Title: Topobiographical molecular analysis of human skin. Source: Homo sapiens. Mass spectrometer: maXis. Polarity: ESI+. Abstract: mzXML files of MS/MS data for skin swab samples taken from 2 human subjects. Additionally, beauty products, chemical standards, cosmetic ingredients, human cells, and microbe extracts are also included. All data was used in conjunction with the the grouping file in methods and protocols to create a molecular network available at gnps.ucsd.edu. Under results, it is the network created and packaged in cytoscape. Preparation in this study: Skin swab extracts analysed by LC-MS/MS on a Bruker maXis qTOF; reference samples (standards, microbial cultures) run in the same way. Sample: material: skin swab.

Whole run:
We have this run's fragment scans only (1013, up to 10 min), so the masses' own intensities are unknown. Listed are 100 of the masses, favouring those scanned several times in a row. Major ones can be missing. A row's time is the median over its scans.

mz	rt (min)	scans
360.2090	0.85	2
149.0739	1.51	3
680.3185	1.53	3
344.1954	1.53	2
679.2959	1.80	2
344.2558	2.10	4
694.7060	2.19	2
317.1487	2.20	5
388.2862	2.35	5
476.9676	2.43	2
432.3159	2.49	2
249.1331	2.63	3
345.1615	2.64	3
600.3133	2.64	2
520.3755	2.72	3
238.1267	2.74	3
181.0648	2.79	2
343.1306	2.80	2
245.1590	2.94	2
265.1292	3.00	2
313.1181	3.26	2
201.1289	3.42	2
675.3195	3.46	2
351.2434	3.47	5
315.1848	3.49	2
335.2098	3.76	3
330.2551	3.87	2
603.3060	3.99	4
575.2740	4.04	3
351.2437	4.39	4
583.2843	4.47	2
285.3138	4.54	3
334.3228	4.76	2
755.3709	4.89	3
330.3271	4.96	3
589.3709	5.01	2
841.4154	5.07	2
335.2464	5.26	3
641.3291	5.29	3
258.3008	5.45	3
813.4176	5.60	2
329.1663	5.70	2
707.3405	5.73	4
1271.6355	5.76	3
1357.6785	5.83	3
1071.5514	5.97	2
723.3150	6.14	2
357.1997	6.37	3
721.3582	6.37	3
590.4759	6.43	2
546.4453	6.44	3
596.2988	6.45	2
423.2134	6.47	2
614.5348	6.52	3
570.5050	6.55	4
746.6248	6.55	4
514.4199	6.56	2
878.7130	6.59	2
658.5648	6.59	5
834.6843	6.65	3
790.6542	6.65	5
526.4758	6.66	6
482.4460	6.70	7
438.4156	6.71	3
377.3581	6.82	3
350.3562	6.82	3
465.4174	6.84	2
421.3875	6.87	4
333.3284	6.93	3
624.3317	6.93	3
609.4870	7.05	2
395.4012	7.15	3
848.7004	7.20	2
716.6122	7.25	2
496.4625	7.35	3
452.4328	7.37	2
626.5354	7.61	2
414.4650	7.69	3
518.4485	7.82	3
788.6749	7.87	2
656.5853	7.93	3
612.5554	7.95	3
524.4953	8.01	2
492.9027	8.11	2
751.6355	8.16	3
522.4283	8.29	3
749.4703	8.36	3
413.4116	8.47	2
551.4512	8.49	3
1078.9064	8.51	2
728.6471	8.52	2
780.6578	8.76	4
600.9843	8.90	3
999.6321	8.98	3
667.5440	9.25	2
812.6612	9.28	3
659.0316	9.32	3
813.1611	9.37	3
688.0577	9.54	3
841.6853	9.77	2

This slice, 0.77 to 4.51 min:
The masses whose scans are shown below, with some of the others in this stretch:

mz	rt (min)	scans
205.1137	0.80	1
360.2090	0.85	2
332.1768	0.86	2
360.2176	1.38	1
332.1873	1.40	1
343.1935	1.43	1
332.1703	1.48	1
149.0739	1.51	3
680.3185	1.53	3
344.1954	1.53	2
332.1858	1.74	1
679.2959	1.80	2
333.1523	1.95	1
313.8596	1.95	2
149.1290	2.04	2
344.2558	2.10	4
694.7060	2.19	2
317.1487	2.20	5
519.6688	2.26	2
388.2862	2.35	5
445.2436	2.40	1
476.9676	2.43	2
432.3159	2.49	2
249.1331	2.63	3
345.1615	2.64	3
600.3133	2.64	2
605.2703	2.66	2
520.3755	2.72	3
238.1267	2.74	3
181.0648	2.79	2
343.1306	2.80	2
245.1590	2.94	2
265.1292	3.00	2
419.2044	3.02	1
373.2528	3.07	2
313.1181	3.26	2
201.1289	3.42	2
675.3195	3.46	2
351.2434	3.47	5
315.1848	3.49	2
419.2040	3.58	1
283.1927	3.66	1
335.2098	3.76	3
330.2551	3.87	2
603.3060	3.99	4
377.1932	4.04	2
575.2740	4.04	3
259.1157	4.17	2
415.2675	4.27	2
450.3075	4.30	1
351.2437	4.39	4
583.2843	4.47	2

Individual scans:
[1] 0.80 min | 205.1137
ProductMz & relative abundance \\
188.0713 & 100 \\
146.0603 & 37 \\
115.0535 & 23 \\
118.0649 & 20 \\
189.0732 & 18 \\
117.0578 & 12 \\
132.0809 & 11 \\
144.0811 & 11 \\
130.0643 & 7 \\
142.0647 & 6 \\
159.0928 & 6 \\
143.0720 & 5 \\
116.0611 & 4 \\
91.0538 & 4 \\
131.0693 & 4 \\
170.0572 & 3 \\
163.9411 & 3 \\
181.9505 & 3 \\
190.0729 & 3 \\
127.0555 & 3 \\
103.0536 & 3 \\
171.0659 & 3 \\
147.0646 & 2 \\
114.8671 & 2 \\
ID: Probably not a sample metabolite as such: calcium adduct ion, CaC6H19N3O2+.

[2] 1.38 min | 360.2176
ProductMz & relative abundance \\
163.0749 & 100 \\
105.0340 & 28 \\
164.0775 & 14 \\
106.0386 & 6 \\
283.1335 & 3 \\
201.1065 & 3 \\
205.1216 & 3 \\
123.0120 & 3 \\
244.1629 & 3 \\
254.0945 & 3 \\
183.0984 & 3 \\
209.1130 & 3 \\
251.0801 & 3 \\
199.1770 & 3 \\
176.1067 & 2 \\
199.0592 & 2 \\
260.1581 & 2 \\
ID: Tentative composition C21H30NO4+. This ion alone may not settle the call.
Assigned peaks: m/z 163.0749 C10H11O2+ | m/z 105.0340 C7H5O+

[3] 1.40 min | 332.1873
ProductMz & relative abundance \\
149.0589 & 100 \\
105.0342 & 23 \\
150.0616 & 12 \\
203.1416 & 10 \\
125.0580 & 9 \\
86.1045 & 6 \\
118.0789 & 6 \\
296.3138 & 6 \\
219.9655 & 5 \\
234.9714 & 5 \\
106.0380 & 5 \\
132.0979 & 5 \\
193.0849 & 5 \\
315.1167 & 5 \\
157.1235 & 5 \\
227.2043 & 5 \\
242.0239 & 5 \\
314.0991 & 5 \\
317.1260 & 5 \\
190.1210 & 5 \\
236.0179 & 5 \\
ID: Tentative composition C19H26NO4+. Likely class: Benzene and substituted derivatives.
Assigned peaks: m/z 203.1416 C14H19O+ | m/z 193.0849 C11H13O3+ | m/z 190.1210 C12H16NO+ | m/z 149.0589 C9H9O2+ | m/z 125.0580 C7H9O2+ | m/z 105.0342 C7H5O+

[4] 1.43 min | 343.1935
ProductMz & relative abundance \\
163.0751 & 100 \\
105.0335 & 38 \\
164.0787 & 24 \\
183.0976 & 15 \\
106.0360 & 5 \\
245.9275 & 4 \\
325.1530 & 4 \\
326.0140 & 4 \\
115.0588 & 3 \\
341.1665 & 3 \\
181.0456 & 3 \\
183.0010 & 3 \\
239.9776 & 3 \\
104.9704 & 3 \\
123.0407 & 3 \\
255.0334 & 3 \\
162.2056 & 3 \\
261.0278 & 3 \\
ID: Tentative composition C21H27O4+. A better scan would help confirm this.
Assigned peaks: m/z 163.0751 C10H11O2+ | m/z 105.0335 C7H5O+

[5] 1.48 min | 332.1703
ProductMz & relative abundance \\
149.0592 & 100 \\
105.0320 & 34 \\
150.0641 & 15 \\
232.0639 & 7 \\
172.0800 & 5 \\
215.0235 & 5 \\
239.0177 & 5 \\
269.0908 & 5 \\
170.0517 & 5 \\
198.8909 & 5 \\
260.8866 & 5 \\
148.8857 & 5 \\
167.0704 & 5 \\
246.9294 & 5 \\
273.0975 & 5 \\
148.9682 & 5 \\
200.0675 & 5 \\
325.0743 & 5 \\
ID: Tentative composition C15H26NO7+. This spectrum alone may not be enough to confirm it.
Assigned peaks: m/z 273.0975 C12H17O7+ (C3H9N lost) | m/z 167.0704 C9H11O3+ | m/z 149.0592 C9H9O2+ | m/z 105.0320 C7H5O+

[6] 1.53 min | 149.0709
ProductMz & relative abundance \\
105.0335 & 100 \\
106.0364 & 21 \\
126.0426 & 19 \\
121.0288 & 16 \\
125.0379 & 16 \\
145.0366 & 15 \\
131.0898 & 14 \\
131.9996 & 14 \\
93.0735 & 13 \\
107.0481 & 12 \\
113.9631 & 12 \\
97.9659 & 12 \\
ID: Tentative composition C8H9N2O+. This spectrum alone may not be enough to confirm it.

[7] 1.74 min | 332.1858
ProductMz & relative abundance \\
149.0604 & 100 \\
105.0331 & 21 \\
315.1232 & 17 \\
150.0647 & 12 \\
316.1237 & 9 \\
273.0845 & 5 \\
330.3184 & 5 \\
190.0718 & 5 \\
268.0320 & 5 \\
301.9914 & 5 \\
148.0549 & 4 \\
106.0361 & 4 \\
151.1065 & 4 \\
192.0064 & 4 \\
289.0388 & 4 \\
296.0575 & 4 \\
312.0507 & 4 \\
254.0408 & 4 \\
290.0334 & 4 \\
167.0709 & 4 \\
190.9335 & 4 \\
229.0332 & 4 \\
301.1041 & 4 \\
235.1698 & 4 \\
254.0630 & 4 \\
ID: Tentative composition C19H26NO4+. A better scan would help confirm this.
Assigned peaks: m/z 149.0604 C9H9O2+ | m/z 105.0331 C7H5O+

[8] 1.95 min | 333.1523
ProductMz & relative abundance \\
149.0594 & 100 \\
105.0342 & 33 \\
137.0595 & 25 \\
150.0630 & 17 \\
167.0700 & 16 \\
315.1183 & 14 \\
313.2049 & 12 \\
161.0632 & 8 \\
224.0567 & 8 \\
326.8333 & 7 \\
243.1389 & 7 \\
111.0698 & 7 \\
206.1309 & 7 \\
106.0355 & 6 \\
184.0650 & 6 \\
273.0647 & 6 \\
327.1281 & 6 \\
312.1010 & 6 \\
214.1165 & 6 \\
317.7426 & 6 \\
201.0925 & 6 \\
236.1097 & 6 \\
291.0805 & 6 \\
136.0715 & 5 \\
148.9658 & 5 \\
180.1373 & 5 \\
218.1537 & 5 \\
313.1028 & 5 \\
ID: [M+NH4]+ of C18H18O5; best candidate, uncertain: Diethylene glycol dibenzoate, O=C(OCCOCCOC(=O)c1ccccc1)c1ccccc1. The selected precursor is its M+1 isotope peak.

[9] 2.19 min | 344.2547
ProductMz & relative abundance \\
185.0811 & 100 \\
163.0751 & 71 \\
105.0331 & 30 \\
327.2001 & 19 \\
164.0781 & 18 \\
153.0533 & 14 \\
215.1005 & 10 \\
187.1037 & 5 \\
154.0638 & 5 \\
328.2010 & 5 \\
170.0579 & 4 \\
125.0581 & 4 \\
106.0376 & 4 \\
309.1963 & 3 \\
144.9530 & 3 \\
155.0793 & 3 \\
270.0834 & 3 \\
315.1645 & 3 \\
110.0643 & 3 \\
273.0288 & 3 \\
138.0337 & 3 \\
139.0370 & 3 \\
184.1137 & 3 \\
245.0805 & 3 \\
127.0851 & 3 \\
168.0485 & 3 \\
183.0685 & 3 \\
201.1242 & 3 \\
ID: Tentative composition C22H34NO2+. A better scan would help confirm this.
Assigned peaks: m/z 170.0579 C11H8NO+ | m/z 163.0751 C10H11O2+ | m/z 154.0638 C11H8N+ | m/z 125.0581 C7H9O2+ | m/z 105.0331 C7H5O+

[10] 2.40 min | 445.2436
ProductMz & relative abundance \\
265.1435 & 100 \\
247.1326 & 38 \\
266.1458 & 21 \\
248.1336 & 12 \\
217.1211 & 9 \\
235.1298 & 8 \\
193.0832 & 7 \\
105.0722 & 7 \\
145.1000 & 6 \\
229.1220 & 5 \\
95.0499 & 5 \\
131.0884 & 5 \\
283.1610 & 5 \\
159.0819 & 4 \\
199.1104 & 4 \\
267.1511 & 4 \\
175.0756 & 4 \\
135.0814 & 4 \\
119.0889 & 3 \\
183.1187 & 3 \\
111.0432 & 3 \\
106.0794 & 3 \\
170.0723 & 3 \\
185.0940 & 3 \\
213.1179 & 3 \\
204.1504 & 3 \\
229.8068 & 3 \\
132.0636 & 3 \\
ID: Tentative composition C22H37O9+.
Assigned peaks: m/z 265.1435 C15H21O4+ | m/z 235.1298 C14H19O3+ | m/z 229.1220 C15H17O2+ | m/z 217.1211 C14H17O2+ | m/z 193.0832 C11H13O3+ | m/z 145.1000 C11H13+ | m/z 95.0499 C6H7O+

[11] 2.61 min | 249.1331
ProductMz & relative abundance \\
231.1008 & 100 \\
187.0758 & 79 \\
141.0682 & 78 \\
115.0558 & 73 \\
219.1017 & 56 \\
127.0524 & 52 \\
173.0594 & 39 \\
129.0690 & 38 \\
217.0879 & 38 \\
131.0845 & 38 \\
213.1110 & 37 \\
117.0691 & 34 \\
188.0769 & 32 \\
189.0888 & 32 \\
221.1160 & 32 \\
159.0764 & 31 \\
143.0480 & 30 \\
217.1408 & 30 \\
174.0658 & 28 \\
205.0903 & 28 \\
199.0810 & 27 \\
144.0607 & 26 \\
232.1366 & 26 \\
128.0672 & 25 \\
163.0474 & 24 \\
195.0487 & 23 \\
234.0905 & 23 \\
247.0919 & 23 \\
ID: Ion formula C11H21O6+; adduct and structure open. A better scan would help confirm this.

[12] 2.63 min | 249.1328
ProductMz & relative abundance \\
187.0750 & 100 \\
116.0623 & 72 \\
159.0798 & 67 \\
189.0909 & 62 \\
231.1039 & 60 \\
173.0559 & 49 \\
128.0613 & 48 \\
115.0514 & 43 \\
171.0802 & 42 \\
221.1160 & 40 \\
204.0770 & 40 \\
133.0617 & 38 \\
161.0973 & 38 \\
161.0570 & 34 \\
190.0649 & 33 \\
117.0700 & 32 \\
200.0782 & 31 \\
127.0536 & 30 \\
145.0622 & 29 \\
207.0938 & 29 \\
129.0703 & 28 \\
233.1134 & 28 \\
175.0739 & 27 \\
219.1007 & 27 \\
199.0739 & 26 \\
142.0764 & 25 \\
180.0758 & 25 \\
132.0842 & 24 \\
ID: Ion formula C11H21O6+; adduct and structure open. A better scan would help confirm this.

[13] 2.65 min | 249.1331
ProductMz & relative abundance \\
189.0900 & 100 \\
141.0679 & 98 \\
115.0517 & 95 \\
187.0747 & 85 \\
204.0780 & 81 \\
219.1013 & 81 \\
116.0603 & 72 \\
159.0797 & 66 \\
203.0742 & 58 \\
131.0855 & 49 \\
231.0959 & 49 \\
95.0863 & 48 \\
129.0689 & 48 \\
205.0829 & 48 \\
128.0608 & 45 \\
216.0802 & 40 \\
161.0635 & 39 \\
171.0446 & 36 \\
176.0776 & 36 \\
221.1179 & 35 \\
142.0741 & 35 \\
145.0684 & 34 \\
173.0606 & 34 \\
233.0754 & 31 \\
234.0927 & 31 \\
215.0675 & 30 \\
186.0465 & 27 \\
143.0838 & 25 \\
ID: Ion formula C11H21O6+; adduct and structure open. A better scan would help confirm this.

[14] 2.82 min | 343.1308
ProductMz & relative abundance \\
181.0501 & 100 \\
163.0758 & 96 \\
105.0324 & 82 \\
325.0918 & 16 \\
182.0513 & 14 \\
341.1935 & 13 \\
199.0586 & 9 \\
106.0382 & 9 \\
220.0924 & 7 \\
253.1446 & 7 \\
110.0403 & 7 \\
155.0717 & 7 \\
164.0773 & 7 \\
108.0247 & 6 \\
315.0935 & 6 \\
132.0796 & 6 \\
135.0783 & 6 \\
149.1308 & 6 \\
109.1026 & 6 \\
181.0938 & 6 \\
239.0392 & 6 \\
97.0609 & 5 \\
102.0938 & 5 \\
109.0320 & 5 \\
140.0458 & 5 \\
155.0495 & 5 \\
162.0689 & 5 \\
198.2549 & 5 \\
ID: Tentative composition C13H24N2NaO5S+. This spectrum alone may not be enough to confirm it.
Assigned peaks: m/z 315.0935 C11H20N2NaO5S+ (C2H4 lost) | m/z 220.0924 C10H15NNaO3+ | m/z 181.0938 C7H14N2NaO2+ | m/z 163.0758 C10H11O2+ | m/z 132.0796 C9H10N+ | m/z 109.0320 C3H9O2S+ | m/z 97.0609 C4H10NaO+

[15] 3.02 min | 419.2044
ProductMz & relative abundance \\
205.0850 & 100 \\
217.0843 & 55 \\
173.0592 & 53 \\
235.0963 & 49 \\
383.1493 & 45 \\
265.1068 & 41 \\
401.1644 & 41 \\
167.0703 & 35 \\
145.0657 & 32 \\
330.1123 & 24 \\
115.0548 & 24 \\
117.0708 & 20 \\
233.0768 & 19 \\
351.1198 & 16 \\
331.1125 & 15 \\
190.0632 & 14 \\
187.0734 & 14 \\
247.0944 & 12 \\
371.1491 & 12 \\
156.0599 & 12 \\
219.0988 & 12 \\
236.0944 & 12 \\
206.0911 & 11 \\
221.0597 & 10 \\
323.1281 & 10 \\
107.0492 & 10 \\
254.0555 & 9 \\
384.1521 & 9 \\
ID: Probably not a sample metabolite as such: calcium adduct ion, CaC17H35N2O7+.

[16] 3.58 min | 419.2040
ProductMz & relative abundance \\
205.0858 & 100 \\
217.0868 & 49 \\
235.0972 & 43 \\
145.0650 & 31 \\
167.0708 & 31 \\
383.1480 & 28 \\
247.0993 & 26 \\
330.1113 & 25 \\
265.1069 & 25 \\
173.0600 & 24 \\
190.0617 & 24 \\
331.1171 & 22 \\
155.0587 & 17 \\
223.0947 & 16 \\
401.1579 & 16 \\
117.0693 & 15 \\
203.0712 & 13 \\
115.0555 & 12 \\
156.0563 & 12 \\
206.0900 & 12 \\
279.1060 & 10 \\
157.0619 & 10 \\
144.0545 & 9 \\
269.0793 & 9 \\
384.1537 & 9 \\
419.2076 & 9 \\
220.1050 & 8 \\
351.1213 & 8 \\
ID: Reads as metal adduct ion.

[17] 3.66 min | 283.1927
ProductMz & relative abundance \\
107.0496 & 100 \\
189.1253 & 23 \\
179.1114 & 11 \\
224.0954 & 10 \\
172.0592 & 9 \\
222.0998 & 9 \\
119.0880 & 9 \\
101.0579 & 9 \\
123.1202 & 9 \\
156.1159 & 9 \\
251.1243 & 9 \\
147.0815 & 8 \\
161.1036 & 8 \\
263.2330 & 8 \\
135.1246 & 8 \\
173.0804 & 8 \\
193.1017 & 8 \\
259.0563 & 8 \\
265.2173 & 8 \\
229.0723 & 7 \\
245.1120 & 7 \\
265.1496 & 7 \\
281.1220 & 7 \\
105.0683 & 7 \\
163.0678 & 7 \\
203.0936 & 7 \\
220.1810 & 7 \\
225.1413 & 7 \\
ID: Tentative composition C16H27O4+. A better scan would help confirm this.
Assigned peaks: m/z 189.1253 C13H17O+ | m/z 173.0804 C8H13O4+ | m/z 107.0496 C7H7O+ | m/z 105.0683 C8H9+ | m/z 101.0579 C5H9O2+

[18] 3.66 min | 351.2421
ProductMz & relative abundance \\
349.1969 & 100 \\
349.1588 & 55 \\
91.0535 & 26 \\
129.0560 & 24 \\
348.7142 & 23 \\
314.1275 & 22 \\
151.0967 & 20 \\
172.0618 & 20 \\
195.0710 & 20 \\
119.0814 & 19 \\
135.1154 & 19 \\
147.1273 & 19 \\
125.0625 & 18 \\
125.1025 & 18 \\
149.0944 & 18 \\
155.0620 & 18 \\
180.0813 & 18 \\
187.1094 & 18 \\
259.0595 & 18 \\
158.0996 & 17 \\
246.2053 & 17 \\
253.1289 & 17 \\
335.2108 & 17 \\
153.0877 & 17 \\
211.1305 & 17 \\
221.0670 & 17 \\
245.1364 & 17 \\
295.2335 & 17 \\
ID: Tentative composition C23H31N2O+.

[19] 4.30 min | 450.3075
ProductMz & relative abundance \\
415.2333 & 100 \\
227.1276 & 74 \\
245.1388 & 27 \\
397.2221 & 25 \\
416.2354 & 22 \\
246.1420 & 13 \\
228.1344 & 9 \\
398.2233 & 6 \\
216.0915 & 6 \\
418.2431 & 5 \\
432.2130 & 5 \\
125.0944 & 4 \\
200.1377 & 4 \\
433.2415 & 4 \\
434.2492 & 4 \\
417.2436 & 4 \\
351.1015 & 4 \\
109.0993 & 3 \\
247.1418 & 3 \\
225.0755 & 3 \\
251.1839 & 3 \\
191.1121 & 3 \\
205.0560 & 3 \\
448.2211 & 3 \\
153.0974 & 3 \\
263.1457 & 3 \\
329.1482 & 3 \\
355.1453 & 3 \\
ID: Tentative composition C22H44NO8+. Some main peaks are unassigned, so the spectrum may be mixed.

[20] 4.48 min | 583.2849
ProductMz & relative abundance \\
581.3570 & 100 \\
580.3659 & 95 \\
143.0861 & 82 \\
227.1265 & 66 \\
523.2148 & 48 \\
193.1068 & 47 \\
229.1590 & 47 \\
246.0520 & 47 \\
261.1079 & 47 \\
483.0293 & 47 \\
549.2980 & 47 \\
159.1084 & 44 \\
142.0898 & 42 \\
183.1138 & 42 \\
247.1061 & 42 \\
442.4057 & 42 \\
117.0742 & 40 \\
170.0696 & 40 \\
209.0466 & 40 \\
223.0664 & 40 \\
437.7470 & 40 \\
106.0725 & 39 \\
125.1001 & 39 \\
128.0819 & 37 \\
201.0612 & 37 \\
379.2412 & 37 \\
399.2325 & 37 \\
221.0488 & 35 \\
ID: Tentative composition C38H40NaO4+. This ion alone may not settle the call.

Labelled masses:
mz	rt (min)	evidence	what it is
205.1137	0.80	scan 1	probably a calcium adduct ion
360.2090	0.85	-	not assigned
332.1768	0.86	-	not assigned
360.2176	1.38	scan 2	tentatively C21H30NO4+
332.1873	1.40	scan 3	tentatively C19H26NO4+
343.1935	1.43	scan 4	tentatively C21H27O4+
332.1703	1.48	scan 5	tentatively C15H26NO7+
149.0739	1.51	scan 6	tentatively C8H9N2O+
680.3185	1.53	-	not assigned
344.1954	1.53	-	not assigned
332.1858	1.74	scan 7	tentatively C19H26NO4+
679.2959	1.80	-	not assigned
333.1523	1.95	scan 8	perhaps an isotope peak of C18H22NO5+
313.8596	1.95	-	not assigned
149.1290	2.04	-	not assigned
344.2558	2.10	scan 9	tentatively C22H34NO2+
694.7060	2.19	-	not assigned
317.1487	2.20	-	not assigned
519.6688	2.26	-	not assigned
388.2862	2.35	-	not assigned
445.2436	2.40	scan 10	tentatively C22H37O9+
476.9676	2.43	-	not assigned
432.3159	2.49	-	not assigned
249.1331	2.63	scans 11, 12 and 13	probably C11H21O6+
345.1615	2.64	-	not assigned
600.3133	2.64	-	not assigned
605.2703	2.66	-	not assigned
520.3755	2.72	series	likely an ethoxylated polymer, in a series 44.026 Da apart in neutral mass
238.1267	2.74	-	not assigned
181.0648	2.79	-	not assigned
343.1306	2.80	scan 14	tentatively C13H24N2NaO5S+
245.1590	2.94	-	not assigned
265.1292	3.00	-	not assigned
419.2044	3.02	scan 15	probably a calcium adduct ion
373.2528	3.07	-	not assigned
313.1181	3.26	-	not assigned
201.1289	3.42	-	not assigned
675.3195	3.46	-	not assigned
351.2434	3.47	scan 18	tentatively C23H31N2O+
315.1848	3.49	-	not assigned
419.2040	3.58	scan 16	probably a metal adduct ion
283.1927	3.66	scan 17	tentatively C16H27O4+
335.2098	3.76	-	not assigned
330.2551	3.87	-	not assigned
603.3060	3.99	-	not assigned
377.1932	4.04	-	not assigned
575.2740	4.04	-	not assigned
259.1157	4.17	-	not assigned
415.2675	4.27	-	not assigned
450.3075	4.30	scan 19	tentatively C22H44NO8+ (the spectrum may be mixed)
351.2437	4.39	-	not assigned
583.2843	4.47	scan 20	tentatively C38H40NaO4+